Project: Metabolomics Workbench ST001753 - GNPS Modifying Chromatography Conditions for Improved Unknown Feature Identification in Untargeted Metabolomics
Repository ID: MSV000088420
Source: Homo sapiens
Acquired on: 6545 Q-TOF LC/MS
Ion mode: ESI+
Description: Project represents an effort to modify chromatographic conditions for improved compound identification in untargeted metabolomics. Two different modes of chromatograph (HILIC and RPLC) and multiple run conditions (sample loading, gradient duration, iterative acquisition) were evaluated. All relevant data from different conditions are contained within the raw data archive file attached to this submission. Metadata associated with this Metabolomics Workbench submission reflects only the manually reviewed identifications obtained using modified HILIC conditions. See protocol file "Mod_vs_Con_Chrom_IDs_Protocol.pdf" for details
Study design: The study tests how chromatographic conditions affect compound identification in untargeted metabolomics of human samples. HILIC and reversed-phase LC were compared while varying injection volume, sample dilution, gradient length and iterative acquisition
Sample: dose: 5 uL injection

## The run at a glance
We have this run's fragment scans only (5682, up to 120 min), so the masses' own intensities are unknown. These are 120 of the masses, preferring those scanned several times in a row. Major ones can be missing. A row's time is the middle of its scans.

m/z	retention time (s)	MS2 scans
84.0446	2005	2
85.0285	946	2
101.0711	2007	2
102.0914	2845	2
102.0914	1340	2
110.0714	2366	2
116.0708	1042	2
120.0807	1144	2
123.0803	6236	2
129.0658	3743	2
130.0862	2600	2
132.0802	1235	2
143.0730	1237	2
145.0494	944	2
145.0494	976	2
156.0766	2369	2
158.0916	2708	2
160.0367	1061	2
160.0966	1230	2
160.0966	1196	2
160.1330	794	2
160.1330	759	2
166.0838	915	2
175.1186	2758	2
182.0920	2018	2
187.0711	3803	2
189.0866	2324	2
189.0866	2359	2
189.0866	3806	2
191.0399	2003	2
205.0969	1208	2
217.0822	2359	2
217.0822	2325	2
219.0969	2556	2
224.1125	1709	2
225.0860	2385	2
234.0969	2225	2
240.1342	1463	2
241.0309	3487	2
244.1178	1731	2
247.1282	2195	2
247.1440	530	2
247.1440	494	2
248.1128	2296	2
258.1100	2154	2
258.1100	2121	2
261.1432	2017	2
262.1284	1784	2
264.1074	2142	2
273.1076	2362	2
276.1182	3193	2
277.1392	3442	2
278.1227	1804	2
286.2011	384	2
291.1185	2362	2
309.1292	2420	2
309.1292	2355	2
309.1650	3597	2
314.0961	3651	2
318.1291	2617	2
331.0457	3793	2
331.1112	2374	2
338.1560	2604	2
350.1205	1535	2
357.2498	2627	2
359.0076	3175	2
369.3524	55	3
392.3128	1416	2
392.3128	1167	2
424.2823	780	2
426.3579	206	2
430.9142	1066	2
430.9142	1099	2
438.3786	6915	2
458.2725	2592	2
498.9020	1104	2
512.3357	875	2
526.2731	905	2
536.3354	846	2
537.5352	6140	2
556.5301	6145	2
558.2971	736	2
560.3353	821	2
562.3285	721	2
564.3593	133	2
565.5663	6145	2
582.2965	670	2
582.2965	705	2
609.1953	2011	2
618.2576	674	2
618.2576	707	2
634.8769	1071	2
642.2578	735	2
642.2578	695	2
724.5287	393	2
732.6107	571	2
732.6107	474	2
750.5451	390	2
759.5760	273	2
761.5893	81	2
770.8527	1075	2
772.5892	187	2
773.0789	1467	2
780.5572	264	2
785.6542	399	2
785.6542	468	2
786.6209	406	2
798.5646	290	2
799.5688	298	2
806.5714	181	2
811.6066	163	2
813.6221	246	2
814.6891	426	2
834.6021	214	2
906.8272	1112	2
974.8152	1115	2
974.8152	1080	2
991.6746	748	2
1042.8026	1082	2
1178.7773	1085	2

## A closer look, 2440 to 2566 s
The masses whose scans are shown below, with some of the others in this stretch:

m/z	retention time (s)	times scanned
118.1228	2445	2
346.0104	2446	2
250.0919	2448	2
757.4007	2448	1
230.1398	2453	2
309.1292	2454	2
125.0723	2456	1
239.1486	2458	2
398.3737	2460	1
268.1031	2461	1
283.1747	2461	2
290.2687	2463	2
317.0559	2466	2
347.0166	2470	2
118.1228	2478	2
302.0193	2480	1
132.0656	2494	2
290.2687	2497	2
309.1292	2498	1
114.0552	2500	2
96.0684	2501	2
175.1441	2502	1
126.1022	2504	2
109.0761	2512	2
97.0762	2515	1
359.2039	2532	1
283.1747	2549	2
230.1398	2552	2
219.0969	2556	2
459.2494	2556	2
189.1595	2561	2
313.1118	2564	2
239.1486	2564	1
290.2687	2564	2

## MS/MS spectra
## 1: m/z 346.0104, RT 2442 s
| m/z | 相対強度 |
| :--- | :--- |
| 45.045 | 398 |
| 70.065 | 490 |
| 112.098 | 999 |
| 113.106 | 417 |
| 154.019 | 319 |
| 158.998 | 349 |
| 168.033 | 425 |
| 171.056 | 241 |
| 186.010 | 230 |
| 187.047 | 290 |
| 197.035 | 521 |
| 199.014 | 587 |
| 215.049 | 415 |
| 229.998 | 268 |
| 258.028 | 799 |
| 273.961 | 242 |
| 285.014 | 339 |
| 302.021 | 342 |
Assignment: Losses from the precursor: CO2 to 302.021. By mass alone: 113.106 C6H13N2+, 70.065 C4H8N+. Commonly read as 70.065 (proline immonium), though other structures fit.

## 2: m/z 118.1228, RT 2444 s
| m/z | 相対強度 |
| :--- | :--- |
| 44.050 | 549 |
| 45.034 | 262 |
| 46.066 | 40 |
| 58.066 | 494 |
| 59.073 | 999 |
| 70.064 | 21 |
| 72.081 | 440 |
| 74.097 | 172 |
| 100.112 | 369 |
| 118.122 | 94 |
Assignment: Likely N,N-Diethylethanolamine, CCN(CC)CCO (C6H15NO, [M+H]+). Estimated probability 0.80. Likely class: Organonitrogen compounds.
Structure candidates for C6H15NO [M+H]+, most likely first:
N,N-Diethylethanolamine, CCN(CC)CCO 80%
other 20%
Peak assignments:
118.122: C6H16NO+ (precursor)
100.112: C6H14N+ (H2O lost)
74.097: C4H12N+ (C2H4O lost)
72.081: C4H10N+ (C2H6O lost)
58.066: C3H8N+ (C3H8O lost)
45.034: C2H5O+ (C4H11N lost)
44.050: C2H6N+ (C4H10O lost)

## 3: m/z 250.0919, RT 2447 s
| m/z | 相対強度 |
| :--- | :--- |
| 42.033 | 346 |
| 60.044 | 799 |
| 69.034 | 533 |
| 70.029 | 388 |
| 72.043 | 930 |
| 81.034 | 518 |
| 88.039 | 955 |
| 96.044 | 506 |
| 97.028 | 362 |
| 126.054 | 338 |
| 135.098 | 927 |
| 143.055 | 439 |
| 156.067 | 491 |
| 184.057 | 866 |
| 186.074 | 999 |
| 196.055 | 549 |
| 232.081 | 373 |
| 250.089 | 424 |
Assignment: Tentative composition C9H16NO7+. Estimated probability 0.85.
Peak assignments:
250.089: C9H16NO7+ (precursor)
232.081: C9H14NO6+ (H2O lost)
126.054: C6H8NO2+
97.028: C5H5O2+
96.044: C5H6NO+
88.039: C3H6NO2+
81.034: C5H5O+
70.029: C3H4NO+
69.034: C4H5O+
60.044: C2H6NO+

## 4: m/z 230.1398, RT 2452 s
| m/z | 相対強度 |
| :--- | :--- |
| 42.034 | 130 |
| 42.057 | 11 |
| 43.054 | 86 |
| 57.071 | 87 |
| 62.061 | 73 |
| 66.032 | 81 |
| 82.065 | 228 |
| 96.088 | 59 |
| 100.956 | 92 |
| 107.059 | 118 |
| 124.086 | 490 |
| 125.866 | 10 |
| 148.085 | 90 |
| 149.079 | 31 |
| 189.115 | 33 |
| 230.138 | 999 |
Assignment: By mass alone: 82.065 C5H8N+, 62.061 C2H8NO+, 43.054 C3H7+, 42.034 C2H4N+.

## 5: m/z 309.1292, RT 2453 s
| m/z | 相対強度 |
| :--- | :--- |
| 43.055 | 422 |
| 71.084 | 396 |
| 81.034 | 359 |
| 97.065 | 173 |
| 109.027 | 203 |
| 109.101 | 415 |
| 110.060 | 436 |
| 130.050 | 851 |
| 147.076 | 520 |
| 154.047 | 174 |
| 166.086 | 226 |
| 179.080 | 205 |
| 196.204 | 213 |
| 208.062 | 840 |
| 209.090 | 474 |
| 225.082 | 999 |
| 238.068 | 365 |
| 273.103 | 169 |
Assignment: Ion formula C11H21N2O8+; adduct and structure open. A better scan would help confirm this. Estimated probability 0.93.
Peak assignments:
166.086: C9H12NO2+
147.076: C5H11N2O3+
130.050: C5H8NO3+
110.060: C6H8NO+
109.101: C8H13+
109.027: C6H5O2+
97.065: C6H9O+
81.034: C5H5O+
43.055: C3H7+

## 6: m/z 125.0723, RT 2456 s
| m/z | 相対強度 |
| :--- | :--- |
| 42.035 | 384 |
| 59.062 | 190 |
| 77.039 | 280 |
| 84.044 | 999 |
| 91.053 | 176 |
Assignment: By mass alone: 84.044 C4H6NO+, 77.039 C6H5+. Commonly read as 84.044 (glutamate or glutamine fragment), though other structures fit.

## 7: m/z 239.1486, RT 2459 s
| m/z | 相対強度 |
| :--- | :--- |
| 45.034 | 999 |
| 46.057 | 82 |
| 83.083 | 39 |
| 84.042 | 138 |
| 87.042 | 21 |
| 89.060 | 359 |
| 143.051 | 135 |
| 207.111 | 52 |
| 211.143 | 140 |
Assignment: Likely pentaethylene glycol, OCCOCCOCCOCCOCCO (C10H22O6, [M+H]+). Estimated probability 0.71. Likely class: Organooxygen compounds. A better scan would help confirm this.
Structure candidates for C10H22O6 [M+H]+, most likely first:
pentaethylene glycol, OCCOCCOCCOCCOCCO 71%
other 29%
Peak assignments:
89.060: C4H9O2+ (*CCOCCO)
45.034: C2H5O+

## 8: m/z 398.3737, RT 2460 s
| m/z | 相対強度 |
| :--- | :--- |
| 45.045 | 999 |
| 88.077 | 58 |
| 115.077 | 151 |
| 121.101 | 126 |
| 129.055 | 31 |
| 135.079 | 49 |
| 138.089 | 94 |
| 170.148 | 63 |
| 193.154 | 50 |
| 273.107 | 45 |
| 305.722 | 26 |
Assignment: By mass alone: 121.101 C9H13+. Formula candidates: C23H48N3O2+, score 0.09.

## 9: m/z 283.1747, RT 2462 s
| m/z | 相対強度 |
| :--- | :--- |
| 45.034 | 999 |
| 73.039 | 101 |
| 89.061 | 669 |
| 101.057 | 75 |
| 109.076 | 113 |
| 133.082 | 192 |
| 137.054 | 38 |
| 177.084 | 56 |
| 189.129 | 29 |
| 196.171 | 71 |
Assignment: Ion formula C12H27O7+; adduct and structure open. A better scan would help confirm this.

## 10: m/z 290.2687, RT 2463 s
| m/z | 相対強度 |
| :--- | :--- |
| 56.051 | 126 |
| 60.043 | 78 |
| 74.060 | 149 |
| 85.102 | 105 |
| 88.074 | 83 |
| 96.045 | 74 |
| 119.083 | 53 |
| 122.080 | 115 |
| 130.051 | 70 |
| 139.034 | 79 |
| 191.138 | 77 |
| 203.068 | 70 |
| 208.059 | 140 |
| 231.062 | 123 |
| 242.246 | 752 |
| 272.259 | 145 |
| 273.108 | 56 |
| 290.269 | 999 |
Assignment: Ion C16H36NO3+, likely [M+H]+ of C16H35NO3; structure open. Estimated probability 0.87.
Peak assignments:
290.269: C16H36NO3+ (precursor)
272.259: C16H34NO2+ (H2O lost)
242.246: C15H32NO+ (CH4O2 lost)
122.080: C4H12NO3+
85.102: C6H13+
74.060: C3H8NO+
60.043: C2H6NO+

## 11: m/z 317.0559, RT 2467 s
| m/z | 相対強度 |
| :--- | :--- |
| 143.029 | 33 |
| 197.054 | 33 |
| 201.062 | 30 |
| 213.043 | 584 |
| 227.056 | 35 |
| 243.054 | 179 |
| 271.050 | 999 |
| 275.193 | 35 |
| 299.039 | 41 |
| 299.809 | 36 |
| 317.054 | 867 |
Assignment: Losses from the precursor: CH2O2 to 271.050, C2H2O3 to 243.054.

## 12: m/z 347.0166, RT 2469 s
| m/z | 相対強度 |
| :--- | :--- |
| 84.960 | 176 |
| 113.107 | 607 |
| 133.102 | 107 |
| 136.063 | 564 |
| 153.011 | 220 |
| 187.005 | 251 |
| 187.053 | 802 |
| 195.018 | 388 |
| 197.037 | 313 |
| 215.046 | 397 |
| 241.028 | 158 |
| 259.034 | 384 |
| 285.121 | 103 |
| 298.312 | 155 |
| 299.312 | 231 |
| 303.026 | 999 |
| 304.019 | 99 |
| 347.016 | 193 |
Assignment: Losses from the precursor: CO2 to 303.026. By mass alone: 113.107 C6H13N2+.

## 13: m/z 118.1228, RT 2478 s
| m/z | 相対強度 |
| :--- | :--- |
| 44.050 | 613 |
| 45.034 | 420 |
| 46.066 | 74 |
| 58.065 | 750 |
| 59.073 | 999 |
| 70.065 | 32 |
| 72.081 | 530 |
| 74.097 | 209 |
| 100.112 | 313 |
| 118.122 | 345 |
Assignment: Likely N,N-Diethylethanolamine, CCN(CC)CCO (C6H15NO, [M+H]+). Estimated probability 0.80. Likely class: Organonitrogen compounds.
Structure candidates for C6H15NO [M+H]+, most likely first:
N,N-Diethylethanolamine, CCN(CC)CCO 80%
other 20%
Peak assignments:
118.122: C6H16NO+ (precursor)
100.112: C6H14N+ (H2O lost)
74.097: C4H12N+ (C2H4O lost)
72.081: C4H10N+ (C2H6O lost)
58.065: C3H8N+ (C3H8O lost)
46.066: C2H8N+ (C4H8O lost)
45.034: C2H5O+ (C4H11N lost)
44.050: C2H6N+ (C4H10O lost)

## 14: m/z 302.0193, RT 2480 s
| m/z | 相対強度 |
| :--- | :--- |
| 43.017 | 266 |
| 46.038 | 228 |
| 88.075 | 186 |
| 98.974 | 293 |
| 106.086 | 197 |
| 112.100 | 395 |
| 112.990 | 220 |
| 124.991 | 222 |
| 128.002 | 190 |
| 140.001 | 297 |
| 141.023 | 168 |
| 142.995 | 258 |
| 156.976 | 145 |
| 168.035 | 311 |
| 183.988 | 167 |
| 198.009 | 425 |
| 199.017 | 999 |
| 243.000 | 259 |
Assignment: By mass alone: 88.075 C4H10NO+.

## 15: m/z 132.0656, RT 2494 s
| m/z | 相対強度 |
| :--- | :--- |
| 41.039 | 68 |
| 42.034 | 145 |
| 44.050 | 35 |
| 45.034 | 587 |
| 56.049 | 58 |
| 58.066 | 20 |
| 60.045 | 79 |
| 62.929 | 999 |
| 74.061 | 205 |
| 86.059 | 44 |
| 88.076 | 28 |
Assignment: Ion C5H10NO3+, likely [M+H]+ of C5H9NO3; structure open. Some main peaks are unassigned, so the spectrum may be mixed.

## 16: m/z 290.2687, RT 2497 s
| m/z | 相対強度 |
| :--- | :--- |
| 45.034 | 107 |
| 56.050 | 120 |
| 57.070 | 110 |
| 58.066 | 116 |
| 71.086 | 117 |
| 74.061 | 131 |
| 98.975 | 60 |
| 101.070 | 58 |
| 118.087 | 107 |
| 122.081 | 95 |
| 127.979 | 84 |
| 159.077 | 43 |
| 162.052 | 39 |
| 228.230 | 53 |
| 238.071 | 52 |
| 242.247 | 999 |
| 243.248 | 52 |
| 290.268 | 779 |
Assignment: Tentative composition C16H36NO3+. Estimated probability 0.68.
Peak assignments:
290.268: C16H36NO3+ (precursor)
242.247: C15H32NO+ (CH4O2 lost)
122.081: C4H12NO3+
118.087: C5H12NO2+
74.061: C3H8NO+
71.086: C5H11+
58.066: C3H8N+
57.070: C4H9+
56.050: C3H6N+
45.034: C2H5O+

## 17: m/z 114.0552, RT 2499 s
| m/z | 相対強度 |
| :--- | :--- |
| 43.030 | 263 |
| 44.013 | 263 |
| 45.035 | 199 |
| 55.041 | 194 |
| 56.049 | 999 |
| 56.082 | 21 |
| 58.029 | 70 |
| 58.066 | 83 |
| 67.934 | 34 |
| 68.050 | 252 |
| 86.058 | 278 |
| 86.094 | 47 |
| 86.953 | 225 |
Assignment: Ion C5H8NO2+, likely [M+H]+ of C5H7NO2; structure open. Estimated probability 0.87.
Peak assignments:
68.050: C4H6N+ (CH2O2 lost)
58.029: C2H4NO+ (C3H4O lost)
56.049: C3H6N+ (C2H2O2 lost)
44.013: CH2NO+ (C4H6O lost)

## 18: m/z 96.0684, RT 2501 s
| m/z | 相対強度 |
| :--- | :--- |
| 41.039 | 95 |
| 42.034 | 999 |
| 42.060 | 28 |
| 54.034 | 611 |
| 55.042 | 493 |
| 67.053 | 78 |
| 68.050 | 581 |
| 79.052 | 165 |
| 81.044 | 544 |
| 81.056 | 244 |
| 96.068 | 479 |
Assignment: By mass alone: 81.044 C4H5N2+, 68.050 C4H6N+, 54.034 C3H4N+, 42.034 C2H4N+, 41.039 C3H5+.

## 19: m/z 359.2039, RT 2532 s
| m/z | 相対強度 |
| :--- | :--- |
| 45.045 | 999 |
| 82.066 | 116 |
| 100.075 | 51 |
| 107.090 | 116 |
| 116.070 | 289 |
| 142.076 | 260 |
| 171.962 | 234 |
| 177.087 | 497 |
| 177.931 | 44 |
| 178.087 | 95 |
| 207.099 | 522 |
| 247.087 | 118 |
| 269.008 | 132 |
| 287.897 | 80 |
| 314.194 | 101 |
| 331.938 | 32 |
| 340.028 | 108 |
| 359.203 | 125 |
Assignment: By mass alone: 116.070 C5H10NO2+, 82.066 C5H8N+.

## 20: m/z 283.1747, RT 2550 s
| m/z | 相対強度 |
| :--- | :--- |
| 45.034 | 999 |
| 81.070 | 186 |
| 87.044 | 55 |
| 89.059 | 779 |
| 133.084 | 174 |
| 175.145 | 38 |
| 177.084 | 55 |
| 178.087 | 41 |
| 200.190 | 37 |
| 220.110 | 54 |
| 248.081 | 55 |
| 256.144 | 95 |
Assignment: Tentatively Hexaethylene glycol, OCCOCCOCCOCCOCCOCCO (C12H26O7, [M+H]+). Estimated probability 0.68. Likely class: Organooxygen compounds.
Structure candidates for C12H26O7 [M+H]+, most likely first:
Hexaethylene glycol, OCCOCCOCCOCCOCCOCCO 68%
other 32%
Peak assignments:
89.059: C4H9O2+
87.044: C4H7O2+
81.070: C6H9+
45.034: C2H5O+

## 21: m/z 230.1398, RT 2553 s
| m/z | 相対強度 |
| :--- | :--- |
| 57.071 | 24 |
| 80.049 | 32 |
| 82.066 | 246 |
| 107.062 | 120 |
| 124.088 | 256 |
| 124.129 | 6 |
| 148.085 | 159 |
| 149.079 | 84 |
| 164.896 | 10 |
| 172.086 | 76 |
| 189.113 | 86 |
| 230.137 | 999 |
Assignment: By mass alone: 82.066 C5H8N+, 80.049 C5H6N+.

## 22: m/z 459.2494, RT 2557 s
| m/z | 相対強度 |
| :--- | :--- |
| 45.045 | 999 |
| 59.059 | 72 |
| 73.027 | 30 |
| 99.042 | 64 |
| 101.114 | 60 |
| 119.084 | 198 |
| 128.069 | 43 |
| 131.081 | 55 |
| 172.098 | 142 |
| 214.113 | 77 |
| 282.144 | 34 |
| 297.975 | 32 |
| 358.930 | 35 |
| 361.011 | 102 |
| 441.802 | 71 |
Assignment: By mass alone: 131.081 C5H11N2O2+, 59.059 C2H7N2+.

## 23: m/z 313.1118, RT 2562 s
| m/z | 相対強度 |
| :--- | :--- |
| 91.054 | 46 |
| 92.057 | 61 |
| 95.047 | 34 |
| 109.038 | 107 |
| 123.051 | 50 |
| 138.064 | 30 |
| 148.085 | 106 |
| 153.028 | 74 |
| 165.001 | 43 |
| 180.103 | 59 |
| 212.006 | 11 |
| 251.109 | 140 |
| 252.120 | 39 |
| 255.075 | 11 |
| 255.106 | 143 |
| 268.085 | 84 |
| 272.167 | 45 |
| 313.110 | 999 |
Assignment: Tentative composition C10H18N4NaO6+. A better scan would help confirm this. Estimated probability 0.73.
Structure candidates for C10H18N4O6 [M+Na]+, most likely first:
Argininosuccinic acid, N=C(NCCCC(N)C(=O)O)NC(CC(=O)O)C(=O)O 18%
NC(=O)CN(CCN(CC(N)=O)CC(=O)O)CC(=O)O 8%
other 74%
Peak assignments:
313.110: C10H18N4NaO6+ (precursor)
255.106: C8H16N4NaO4+ (C2H2O2 lost)
251.109: C9H16N4NaO3+ (CH2O3 lost)
153.028: C4H6N2NaO3+
148.085: C6H11N3Na+
138.064: C4H9N3NaO+
109.038: C3H6N2NaO+
95.047: C4H8NaO+
91.054: C7H7+

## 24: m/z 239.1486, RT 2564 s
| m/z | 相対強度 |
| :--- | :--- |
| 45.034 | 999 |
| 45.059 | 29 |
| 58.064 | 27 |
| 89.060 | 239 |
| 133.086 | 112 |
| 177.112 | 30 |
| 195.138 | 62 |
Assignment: [M+H]+ of C10H22O6; probably pentaethylene glycol, OCCOCCOCCOCCOCCO or a near isomer. Estimated probability 0.79. Likely class: Organooxygen compounds.
Structure candidates for C10H22O6 [M+H]+, most likely first:
pentaethylene glycol, OCCOCCOCCOCCOCCO 38%
other 62%
Peak assignments:
133.086: C6H13O3+
89.060: C4H9O2+
45.034: C2H5O+

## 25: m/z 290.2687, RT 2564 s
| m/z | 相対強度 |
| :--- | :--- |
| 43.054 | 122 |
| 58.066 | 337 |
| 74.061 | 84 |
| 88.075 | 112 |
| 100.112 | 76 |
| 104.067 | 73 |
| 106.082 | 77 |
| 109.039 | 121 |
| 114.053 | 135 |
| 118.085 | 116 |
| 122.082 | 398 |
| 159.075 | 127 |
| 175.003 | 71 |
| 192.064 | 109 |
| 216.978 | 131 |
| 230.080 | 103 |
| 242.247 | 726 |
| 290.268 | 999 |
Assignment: Ion C16H36NO3+, likely [M+H]+ of C16H35NO3; structure open. Estimated probability 0.74.
Structure candidates, most likely first:
16-hydroxypalmitic acid, O=C(O)CCCCCCCCCCCCCCCO as [M+NH4]+ 10%
N,N-bis(2-hydroxyethyl)dodecan-1-amine oxide, CCCCCCCCCCCC[N+]([O-])(CCO)CCO as [M+H]+ 6%
dodecyl-hydroxy-bis(2-hydroxyethyl)azanium, CCCCCCCCCCCC[N+](O)(CCO)CCO as [M]+ 4%
other 80%
Peak assignments:
290.268: C16H36NO3+ (precursor)
242.247: C15H32NO+ (CH4O2 lost)
122.082: C4H12NO3+
118.085: C5H12NO2+
100.112: C6H14N+
88.075: C4H10NO+
74.061: C3H8NO+
58.066: C3H8N+
43.054: C3H7+

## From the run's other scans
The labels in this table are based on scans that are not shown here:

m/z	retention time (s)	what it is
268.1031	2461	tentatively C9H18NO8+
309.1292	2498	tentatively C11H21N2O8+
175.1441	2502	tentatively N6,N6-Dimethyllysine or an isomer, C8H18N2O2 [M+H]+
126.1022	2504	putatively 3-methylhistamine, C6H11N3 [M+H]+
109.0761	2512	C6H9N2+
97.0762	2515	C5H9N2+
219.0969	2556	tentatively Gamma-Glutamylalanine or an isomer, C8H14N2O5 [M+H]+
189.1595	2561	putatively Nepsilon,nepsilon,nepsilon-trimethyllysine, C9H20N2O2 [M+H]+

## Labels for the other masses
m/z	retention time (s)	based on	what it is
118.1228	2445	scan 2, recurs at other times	likely N,N-Diethylethanolamine, C6H15NO [M+H]+, usually a lab contaminant (perhaps background, or a peak's tail)
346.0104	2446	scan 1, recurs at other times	unlabelled (perhaps background, or a peak's tail)
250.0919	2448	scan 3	tentatively C9H16NO7+
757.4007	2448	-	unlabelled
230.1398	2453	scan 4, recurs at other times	unlabelled (perhaps background, or a peak's tail)
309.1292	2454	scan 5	probably C11H21N2O8+
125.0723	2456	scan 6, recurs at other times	unlabelled (perhaps background, or a peak's tail)
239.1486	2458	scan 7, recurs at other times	likely pentaethylene glycol, C10H22O6 [M+H]+, usually a lab contaminant (perhaps background, or a peak's tail)
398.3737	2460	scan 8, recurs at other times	unlabelled (perhaps background, or a peak's tail)
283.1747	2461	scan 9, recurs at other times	probably C12H27O7+ (perhaps background, or a peak's tail)
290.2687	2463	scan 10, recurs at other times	probably C16H35NO3 [M+H]+ (perhaps background, or a peak's tail)
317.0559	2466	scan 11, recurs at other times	unlabelled (perhaps background, or a peak's tail)
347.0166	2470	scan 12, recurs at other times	unlabelled (perhaps background, or a peak's tail)
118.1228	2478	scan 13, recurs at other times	likely N,N-Diethylethanolamine, C6H15NO [M+H]+, usually a lab contaminant (perhaps background, or a peak's tail)
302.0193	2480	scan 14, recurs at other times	unlabelled (perhaps background, or a peak's tail)
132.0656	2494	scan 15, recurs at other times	probably C5H9NO3 [M+H]+ (the spectrum may be mixed) (perhaps background, or a peak's tail)
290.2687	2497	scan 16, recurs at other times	tentatively C16H36NO3+ (perhaps background, or a peak's tail)
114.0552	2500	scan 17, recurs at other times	probably C5H7NO2 [M+H]+ (perhaps background, or a peak's tail)
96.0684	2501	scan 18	unlabelled
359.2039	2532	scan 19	unlabelled
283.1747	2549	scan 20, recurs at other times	tentatively Hexaethylene glycol, C12H26O7 [M+H]+, usually a lab contaminant (perhaps background, or a peak's tail)
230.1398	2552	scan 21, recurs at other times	unlabelled (perhaps background, or a peak's tail)
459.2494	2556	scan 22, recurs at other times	unlabelled (perhaps background, or a peak's tail)
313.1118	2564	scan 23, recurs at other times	tentatively C10H18N4NaO6+ (perhaps background, or a peak's tail)
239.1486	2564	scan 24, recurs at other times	likely pentaethylene glycol or an isomer, C10H22O6 [M+H]+, usually a lab contaminant (perhaps background, or a peak's tail)
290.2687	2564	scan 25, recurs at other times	probably C16H35NO3 [M+H]+ (perhaps background, or a peak's tail)